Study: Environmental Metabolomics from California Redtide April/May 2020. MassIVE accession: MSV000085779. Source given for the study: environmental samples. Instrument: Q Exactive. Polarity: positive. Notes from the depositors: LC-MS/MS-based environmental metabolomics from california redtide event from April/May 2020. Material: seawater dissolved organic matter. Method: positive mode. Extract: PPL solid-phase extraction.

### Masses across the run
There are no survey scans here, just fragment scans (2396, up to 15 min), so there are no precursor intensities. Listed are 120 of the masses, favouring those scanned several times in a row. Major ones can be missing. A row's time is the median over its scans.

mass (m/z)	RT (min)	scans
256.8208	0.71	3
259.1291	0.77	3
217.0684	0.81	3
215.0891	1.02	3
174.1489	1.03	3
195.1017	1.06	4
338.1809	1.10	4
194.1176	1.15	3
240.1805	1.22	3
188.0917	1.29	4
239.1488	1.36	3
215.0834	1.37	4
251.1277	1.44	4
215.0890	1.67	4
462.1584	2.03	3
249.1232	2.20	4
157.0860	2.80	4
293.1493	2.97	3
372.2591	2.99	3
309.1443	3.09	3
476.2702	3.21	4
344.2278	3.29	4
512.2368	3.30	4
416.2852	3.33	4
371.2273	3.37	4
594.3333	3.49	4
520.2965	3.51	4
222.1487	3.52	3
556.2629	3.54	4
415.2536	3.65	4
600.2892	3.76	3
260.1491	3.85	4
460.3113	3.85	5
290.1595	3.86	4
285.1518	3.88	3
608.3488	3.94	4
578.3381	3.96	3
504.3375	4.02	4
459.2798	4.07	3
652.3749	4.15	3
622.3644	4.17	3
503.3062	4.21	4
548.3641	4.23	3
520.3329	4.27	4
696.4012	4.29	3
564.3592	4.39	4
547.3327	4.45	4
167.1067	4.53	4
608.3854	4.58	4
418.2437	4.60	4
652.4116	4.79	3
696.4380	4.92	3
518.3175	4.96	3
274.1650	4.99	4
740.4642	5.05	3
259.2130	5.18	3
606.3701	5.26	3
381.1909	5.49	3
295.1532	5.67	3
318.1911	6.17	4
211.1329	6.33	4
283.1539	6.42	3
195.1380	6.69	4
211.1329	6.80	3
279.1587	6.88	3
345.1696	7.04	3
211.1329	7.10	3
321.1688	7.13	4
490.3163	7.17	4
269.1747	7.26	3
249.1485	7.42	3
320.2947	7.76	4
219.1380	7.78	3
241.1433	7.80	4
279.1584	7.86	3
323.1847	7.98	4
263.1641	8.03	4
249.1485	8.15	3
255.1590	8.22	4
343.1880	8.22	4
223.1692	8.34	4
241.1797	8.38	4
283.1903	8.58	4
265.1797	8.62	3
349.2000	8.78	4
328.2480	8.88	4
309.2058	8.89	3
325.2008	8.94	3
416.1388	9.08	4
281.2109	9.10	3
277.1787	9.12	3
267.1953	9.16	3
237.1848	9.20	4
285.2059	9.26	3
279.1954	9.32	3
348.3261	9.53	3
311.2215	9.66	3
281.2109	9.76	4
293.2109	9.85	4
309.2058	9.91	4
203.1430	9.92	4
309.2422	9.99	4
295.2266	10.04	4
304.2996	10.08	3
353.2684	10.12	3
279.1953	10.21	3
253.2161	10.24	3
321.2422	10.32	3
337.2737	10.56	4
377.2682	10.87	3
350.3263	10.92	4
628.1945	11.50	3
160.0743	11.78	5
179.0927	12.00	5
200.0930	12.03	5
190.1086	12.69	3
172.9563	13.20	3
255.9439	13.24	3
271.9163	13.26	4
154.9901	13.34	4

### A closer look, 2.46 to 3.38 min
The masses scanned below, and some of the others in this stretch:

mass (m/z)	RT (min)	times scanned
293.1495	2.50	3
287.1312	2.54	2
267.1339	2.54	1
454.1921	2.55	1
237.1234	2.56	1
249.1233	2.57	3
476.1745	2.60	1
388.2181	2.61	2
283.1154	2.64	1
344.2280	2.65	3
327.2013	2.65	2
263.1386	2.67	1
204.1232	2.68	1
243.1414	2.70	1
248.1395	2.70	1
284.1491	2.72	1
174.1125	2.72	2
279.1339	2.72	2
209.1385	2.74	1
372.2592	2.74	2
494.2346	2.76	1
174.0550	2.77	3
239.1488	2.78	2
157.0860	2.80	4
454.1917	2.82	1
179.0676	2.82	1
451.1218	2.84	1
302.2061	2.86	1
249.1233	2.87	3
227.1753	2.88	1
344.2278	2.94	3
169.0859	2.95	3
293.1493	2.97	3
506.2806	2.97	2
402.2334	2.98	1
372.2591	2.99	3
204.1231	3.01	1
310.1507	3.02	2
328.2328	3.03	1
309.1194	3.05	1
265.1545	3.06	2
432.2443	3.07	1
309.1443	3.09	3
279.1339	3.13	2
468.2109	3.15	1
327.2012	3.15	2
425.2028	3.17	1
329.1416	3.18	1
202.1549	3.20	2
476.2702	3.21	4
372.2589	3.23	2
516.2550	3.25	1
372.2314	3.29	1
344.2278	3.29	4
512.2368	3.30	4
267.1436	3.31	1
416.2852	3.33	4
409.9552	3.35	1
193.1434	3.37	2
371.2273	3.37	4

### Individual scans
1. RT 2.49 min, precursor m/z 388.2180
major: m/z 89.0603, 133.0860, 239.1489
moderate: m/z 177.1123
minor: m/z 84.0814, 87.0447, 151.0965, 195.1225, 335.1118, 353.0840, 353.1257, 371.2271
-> Assigned ions: 239.1489 C10H23O6+, 89.0603 C4H9O2+. Ion C15H34NO10+, likely [M+NH4]+ of C15H30O10; structure open.

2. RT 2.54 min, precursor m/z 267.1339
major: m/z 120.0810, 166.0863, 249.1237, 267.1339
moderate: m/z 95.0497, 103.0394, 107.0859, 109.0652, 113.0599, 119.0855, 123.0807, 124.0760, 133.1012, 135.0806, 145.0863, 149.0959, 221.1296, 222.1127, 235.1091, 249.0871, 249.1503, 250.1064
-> Fragment formulas: 249.1237 C13H17N2O3+, 221.1296 C12H17N2O2+, 166.0863 C9H12NO2+, 120.0810 C8H10N+, 113.0599 C6H9O2+, 109.0652 C7H9O+. Ion C13H19N2O4+, likely [M+H]+ of C13H18N2O4; structure open.

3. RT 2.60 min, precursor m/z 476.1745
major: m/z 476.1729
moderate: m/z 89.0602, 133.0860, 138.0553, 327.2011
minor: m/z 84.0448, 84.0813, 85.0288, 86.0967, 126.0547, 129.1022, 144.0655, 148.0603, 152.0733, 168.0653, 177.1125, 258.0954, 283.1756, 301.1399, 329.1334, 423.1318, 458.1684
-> Ion C18H31NNaO12+, likely [M+Na]+ of C18H31NO12; structure open. Another ion of the same compound would help confirm this.

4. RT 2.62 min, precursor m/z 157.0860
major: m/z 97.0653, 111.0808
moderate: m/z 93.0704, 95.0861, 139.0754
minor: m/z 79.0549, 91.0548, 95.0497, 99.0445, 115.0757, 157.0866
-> Fragment formulas: 111.0808 C7H11O+, 97.0653 C6H9O+, 93.0704 C7H9+. Ion C8H13O3+, likely [M+H]+ of C8H12O3; structure open.
Ranked candidates for C8H12O3 [M+H]+: 4-(3-oxobutyl)oxolan-2-one, CC(=O)CCC1COC(=O)C1, p=14%; 5-(3-oxobutyl)oxolan-2-one, CC(=O)CCC1CCC(=O)O1, p=7%; 5,5-dimethyl-3,3a,6,6a-tetrahydrofuro[3,2-b]furan-2-one, CC1(C)CC2OC(=O)CC2O1, p=6%; none of these, p=73%

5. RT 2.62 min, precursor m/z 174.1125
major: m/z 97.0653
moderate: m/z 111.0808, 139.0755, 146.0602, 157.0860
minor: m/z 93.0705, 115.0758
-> Fragment formulas: 157.0860 C8H13O3+, 139.0755 C8H11O2+, 111.0808 C7H11O+, 97.0653 C6H9O+. Ion C8H16NO3+, likely [M+NH4]+ of C8H12O3; structure open.

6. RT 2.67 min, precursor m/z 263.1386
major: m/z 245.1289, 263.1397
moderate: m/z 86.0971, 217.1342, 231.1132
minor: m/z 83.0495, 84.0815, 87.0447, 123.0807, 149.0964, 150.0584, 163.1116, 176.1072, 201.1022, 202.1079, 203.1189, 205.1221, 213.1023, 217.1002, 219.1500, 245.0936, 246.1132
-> Fragments: 245.1289 C14H17N2O2+, 217.1342 C13H17N2O+, 86.0971 C5H12N+. Tentative composition C14H19N2O3+.

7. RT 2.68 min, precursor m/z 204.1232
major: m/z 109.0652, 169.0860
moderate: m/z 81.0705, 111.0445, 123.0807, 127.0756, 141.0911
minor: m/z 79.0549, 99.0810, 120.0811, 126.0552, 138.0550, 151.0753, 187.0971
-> Fragments: 169.0860 C9H13O3+, 109.0652 C7H9O+. Ion C9H18NO4+, likely [M+NH4]+ of C9H14O4; structure open. Likely class: Lactones.
Ranked candidates for C9H14O4 [M+NH4]+: 3-(2,2-dimethyl-5-oxooxolan-3-yl)propanoic acid, CC1(C)OC(=O)CC1CCC(=O)O, p=6%; 3-hydroxy-5,5-dimethyl-3-(2-oxopropyl)oxolan-2-one, CC(=O)CC1(O)CC(C)(C)OC1=O, p=4%; none of these, p=90%

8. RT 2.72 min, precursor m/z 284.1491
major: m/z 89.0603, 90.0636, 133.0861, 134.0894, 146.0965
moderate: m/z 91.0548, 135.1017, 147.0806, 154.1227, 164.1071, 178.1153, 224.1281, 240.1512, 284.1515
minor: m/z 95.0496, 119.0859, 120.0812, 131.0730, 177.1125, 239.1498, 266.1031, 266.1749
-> Fragment formulas: 224.1281 C12H18NO3+, 164.1071 C10H14NO+, 147.0806 C10H11O+, 146.0965 C10H12N+, 135.1017 C6H15O3+, 89.0603 C4H9O2+. Tentative composition C14H22NO5+.

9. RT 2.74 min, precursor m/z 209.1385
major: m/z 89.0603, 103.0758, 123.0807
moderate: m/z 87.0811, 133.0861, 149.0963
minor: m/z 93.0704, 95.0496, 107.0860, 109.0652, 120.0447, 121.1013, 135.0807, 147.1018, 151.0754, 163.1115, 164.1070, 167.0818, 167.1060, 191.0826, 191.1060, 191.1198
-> Ion C9H21O5+, likely [M+H]+ of C9H20O5; structure open.
Ranked candidates for C9H20O5 [M+H]+: COCCOCCOCCOCCO, p=30%; none of these, p=70%

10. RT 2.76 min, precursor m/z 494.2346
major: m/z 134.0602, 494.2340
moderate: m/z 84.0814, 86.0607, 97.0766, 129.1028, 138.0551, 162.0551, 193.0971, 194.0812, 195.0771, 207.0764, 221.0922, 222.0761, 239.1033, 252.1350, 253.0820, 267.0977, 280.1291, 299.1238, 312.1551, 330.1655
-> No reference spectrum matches. No confident formula. By mass alone: 138.0551 C7H8NO2+, 134.0602 C8H8NO+, 97.0766 C5H9N2+, 86.0607 C4H8NO+, 84.0814 C5H10N+. Possible markers: 84.0814 (lysine or pipecolate immonium).

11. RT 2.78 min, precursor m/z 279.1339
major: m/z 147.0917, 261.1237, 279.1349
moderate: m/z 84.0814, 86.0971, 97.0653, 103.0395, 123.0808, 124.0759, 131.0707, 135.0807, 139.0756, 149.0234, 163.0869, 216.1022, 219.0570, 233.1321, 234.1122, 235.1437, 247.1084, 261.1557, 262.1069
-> Fragment formulas: 261.1237 C14H17N2O3+, 147.0917 C9H11N2+, 84.0814 C5H10N+. Ion C14H19N2O4+, likely [M+H]+ of C14H18N2O4; structure open.
Ranked candidates for C14H18N2O4 [M+H]+: alpha-ribazole, Cc1cc2ncn(C3OC(CO)C(O)C3O)c2cc1C, p=46%; none of these, p=54%

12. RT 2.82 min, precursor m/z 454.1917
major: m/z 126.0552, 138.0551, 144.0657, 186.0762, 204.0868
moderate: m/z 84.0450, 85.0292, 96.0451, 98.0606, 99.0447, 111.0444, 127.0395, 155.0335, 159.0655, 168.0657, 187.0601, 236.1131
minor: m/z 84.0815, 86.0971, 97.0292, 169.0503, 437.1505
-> Assigned product ions: 204.0868 C8H14NO5+, 126.0552 C6H8NO2+. Ion C18H32NO12+, likely [M+H]+ of C18H31NO12; structure open.

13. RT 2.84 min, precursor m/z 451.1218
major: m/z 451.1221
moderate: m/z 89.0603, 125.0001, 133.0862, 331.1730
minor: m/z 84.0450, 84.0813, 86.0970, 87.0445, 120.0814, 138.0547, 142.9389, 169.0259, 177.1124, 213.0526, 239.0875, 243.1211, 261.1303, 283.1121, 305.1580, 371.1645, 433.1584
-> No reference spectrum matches. No confident formula. By mass alone: 89.0603 C4H9O2+, 87.0445 C4H7O2+, 86.0970 C5H12N+, 84.0813 C5H10N+, 84.0450 C4H6NO+. Possible markers: 89.0603 (polyethylene glycol unit).

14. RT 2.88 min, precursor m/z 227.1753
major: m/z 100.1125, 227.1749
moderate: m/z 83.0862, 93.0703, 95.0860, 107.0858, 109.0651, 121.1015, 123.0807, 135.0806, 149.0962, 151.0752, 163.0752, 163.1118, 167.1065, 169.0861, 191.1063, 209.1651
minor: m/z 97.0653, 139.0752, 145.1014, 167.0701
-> Assigned product ions: 209.1651 C12H21N2O+, 163.1118 C11H15O+, 149.0962 C10H13O+, 109.0651 C7H9O+, 107.0858 C8H11+, 100.1125 C6H14N+. Ion formula C12H23N2O2+; adduct and structure open.

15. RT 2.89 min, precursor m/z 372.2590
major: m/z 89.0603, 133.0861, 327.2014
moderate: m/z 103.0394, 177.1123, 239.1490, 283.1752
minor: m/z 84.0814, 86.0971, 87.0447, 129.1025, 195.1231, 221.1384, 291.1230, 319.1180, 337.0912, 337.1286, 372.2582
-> Ion C16H38NO8+, likely [M+NH4]+ of C16H34O8; structure open.
Ranked candidates for C16H34O8 [M+NH4]+: CCOCCOCCOCCOCCOCCOCCOCCO, p=20%; none of these, p=80%

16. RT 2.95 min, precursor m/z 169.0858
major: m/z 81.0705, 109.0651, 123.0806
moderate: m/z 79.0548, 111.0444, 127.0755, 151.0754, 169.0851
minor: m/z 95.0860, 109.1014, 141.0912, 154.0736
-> Fragment formulas: 111.0444 C6H7O2+, 109.0651 C7H9O+, 81.0705 C6H9+. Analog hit: Vanylglycol | COc1cc(C(O)CO)ccc1O | [M+H-H2O]+ | delta +2.0157 | +H2. That gives C9H13O3+. Treat the relationship as a lead only.

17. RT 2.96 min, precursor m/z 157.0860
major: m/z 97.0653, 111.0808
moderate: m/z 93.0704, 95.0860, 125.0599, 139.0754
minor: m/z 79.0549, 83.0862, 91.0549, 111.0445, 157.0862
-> Fragments: 139.0754 C8H11O2+, 125.0599 C7H9O2+, 111.0808 C7H11O+, 97.0653 C6H9O+, 95.0860 C7H11+, 93.0704 C7H9+. Ion C8H13O3+, likely [M+H]+ of C8H12O3; structure open.
Ranked candidates for C8H12O3 [M+H]+: 4-(3-oxobutyl)oxolan-2-one, CC(=O)CCC1COC(=O)C1, p=14%; 5-(3-oxobutyl)oxolan-2-one, CC(=O)CCC1CCC(=O)O1, p=7%; 5,5-dimethyl-3,3a,6,6a-tetrahydrofuro[3,2-b]furan-2-one, CC1(C)CC2OC(=O)CC2O1, p=6%; none of these, p=73%

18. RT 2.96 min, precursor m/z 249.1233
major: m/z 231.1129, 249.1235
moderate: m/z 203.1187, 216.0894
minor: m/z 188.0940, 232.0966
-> Assigned product ions: 231.1129 C13H15N2O2+, 203.1187 C12H15N2O+. Ion C13H17N2O3+, likely [M+H]+ of C13H16N2O3; structure open.
Ranked candidates for C13H16N2O3 [M+H]+: CC1=C(N2CC2)C(=O)C(CCO)=C(N2CC2)C1=O, p=7%; Cc1c(CO)c2c(n1C)C(=O)C=C(N(C)C)C2=O, p=7%; none of these, p=86%

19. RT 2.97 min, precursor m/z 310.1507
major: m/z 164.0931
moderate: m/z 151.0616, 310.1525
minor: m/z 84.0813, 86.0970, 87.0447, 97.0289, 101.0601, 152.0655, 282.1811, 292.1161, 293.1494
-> Ion formula C13H20N5O4+; adduct and structure open.

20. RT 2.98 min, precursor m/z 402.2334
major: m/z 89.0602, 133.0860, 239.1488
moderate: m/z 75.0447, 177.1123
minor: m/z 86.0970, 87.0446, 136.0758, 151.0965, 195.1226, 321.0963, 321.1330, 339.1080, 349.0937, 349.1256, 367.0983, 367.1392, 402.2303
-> Assigned ions: 239.1488 C10H23O6+, 177.1123 C8H17O4+, 89.0602 C4H9O2+, 75.0447 C3H7O2+. Ion C16H36NO10+, likely [M+NH4]+ of C16H32O10; structure open.

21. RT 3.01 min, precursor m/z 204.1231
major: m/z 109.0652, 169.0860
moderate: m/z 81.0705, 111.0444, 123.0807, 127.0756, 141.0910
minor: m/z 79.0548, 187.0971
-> Assigned ions: 169.0860 C9H13O3+, 109.0652 C7H9O+, 81.0705 C6H9+. Ion C9H18NO4+, likely [M+NH4]+ of C9H14O4; structure open.
Ranked candidates for C9H14O4 [M+NH4]+: 3-(2,2-dimethyl-5-oxooxolan-3-yl)propanoic acid, CC1(C)OC(=O)CC1CCC(=O)O, p=6%; 3-hydroxy-5,5-dimethyl-3-(2-oxopropyl)oxolan-2-one, CC(=O)CC1(O)CC(C)(C)OC1=O, p=4%; none of these, p=90%

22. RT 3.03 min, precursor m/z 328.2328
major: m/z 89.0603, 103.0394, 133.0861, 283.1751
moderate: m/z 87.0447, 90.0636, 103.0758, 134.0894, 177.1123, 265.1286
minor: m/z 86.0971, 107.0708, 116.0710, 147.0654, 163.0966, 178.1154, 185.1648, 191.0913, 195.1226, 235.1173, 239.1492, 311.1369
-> Peaks explained: 177.1123 C8H17O4+, 103.0758 C5H11O2+, 103.0394 C4H7O3+, 89.0603 C4H9O2+. Ion C14H34NO7+, likely [M+NH4]+ of C14H30O7; structure open.
Ranked candidates for C14H30O7 [M+NH4]+: CCOCCOCCOCCOCCOCCOCCO, p=38%; CCC(O)COCCOCCOCCOCCOCCO, p=4%; none of these, p=58%

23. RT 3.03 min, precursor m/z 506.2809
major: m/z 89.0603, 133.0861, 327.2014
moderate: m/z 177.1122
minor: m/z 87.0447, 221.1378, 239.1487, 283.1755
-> Fragment formulas: 283.1755 C12H27O7+, 177.1122 C8H17O4+, 89.0603 C4H9O2+. Ion C20H44NO13+, likely [M+NH4]+ of C20H40O13; structure open. Likely class: Organooxygen compounds.
Ranked candidates for C20H40O13 [M+NH4]+: OCCOCCOCCOCCOCCOCCOCCOC1OC(CO)C(O)C(O)C1O (in silico), p=20%; none of these, p=80%

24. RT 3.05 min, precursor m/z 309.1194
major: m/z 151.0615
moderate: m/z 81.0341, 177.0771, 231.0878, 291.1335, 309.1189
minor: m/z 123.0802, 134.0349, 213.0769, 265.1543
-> Assigned ions: 231.0878 C11H11N4O2+, 134.0349 C6H4N3O+, 81.0341 C5H5O+. Tentative composition C13H17N4O5+.
Ranked candidates for C13H16N4O5 [M+H]+: CC(=O)OCC1OC(n2ccc3c(=O)[nH]c(N)nc32)CC1O (in silico), p=15%; none of these, p=85%

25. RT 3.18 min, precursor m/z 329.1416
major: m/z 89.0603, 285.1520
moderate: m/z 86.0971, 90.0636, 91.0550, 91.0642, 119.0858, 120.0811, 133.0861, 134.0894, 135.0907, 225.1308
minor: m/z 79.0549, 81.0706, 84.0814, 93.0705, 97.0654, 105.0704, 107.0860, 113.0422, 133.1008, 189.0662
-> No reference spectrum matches. No confident formula. Precursor loses CO2 to 285.1520. By mass alone: 120.0811 C8H10N+, 119.0858 C9H11+, 91.0550 C7H7+, 89.0603 C4H9O2+, 86.0971 C5H12N+. Possible markers: 89.0603 (polyethylene glycol unit).

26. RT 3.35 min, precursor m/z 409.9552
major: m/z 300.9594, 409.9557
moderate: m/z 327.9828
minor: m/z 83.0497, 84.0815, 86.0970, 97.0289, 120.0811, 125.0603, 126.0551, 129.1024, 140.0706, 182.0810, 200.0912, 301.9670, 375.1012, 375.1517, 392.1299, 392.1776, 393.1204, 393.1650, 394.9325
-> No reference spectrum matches. No confident formula. By mass alone: 86.0970 C5H12N+, 84.0815 C5H10N+.

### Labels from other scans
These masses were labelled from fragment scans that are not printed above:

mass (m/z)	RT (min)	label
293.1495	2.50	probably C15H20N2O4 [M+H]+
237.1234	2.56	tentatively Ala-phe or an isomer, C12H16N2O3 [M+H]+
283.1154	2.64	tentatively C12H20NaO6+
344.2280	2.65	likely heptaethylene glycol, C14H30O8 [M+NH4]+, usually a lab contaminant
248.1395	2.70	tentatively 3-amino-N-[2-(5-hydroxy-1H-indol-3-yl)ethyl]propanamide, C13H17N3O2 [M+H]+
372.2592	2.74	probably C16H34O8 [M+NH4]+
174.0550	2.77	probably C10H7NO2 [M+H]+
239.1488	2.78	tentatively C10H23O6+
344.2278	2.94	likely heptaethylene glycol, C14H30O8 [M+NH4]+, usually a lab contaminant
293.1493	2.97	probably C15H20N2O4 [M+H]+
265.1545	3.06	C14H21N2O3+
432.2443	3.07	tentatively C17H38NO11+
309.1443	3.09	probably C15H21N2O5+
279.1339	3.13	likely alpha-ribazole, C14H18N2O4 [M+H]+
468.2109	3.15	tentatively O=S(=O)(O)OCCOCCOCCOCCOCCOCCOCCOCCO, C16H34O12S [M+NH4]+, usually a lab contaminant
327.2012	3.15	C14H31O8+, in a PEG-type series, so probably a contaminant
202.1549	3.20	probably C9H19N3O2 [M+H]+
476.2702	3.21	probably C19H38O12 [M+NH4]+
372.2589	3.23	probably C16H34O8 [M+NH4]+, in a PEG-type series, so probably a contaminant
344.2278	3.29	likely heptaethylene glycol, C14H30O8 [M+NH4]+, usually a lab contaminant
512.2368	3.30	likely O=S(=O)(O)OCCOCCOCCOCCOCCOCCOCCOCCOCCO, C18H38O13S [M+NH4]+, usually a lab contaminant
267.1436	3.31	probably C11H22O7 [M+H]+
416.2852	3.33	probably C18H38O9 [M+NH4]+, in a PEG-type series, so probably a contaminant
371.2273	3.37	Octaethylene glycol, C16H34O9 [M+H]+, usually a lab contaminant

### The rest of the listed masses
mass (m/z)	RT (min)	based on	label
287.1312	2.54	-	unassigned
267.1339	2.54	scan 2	probably C13H18N2O4 [M+H]+
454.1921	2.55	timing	probably [M+H]+ of the molecule that gives 476.1745 (C18H31NO12)
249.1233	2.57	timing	probably [M+H-H2O]+ of the molecule that gives 267.1339 (C13H18N2O4)
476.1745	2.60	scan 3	probably C18H31NO12 [M+Na]+
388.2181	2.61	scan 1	probably C15H30O10 [M+NH4]+
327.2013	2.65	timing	probably [M+H]+ of the molecule that gives 344.2280 (likely heptaethylene glycol), usually a lab contaminant
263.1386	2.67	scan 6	tentatively C14H19N2O3+
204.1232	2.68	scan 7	probably C9H14O4 [M+NH4]+
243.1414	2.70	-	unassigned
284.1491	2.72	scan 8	tentatively C14H22NO5+
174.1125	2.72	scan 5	probably C8H12O3 [M+NH4]+
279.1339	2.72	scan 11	probably C14H18N2O4 [M+H]+
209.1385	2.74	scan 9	probably C9H20O5 [M+H]+
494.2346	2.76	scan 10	unassigned
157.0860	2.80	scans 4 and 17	probably C8H12O3 [M+H]+
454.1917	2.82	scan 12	probably C18H31NO12 [M+H]+
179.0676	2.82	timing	probably [M+Na]+ of the molecule that gives 157.0860 (C8H12O3)
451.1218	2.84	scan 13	unassigned
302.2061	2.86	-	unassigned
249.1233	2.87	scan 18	probably C13H16N2O3 [M+H]+
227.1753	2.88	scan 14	C12H23N2O2+
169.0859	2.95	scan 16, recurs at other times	C9H13O3+ (perhaps background, or a peak's tail)
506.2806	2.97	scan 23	probably C20H40O13 [M+NH4]+, in a PEG-type series, so probably a contaminant
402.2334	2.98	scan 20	probably C16H32O10 [M+NH4]+
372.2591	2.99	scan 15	probably C16H34O8 [M+NH4]+, in a PEG-type series, so probably a contaminant
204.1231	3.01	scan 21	probably C9H14O4 [M+NH4]+
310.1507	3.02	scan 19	C13H20N5O4+
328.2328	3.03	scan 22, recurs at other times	probably C14H30O7 [M+NH4]+ (perhaps background, or a peak's tail)
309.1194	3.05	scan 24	tentatively C13H17N4O5+
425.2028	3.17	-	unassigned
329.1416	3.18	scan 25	unassigned
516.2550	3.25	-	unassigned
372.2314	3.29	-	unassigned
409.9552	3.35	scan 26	unassigned
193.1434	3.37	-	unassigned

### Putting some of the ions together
- At 2.54 min, 2 masses probably come from one molecule, C13H18N2O4: 267.1339 [M+H]+ and 249.1233 [M+H-H2O]+.
- At 2.60 min, 2 masses probably come from one molecule, C18H31NO12: 476.1745 [M+Na]+ and 454.1921 [M+H]+.
- At 2.65 min, 2 masses probably come from one molecule, likely heptaethylene glycol (C14H30O8), usually a lab contaminant: 344.2280 [M+NH4]+ and 327.2013 [M+H]+.
- At 2.80 min, 2 masses probably come from one molecule, C8H12O3: 157.0860 [M+H]+ and 179.0676 [M+Na]+.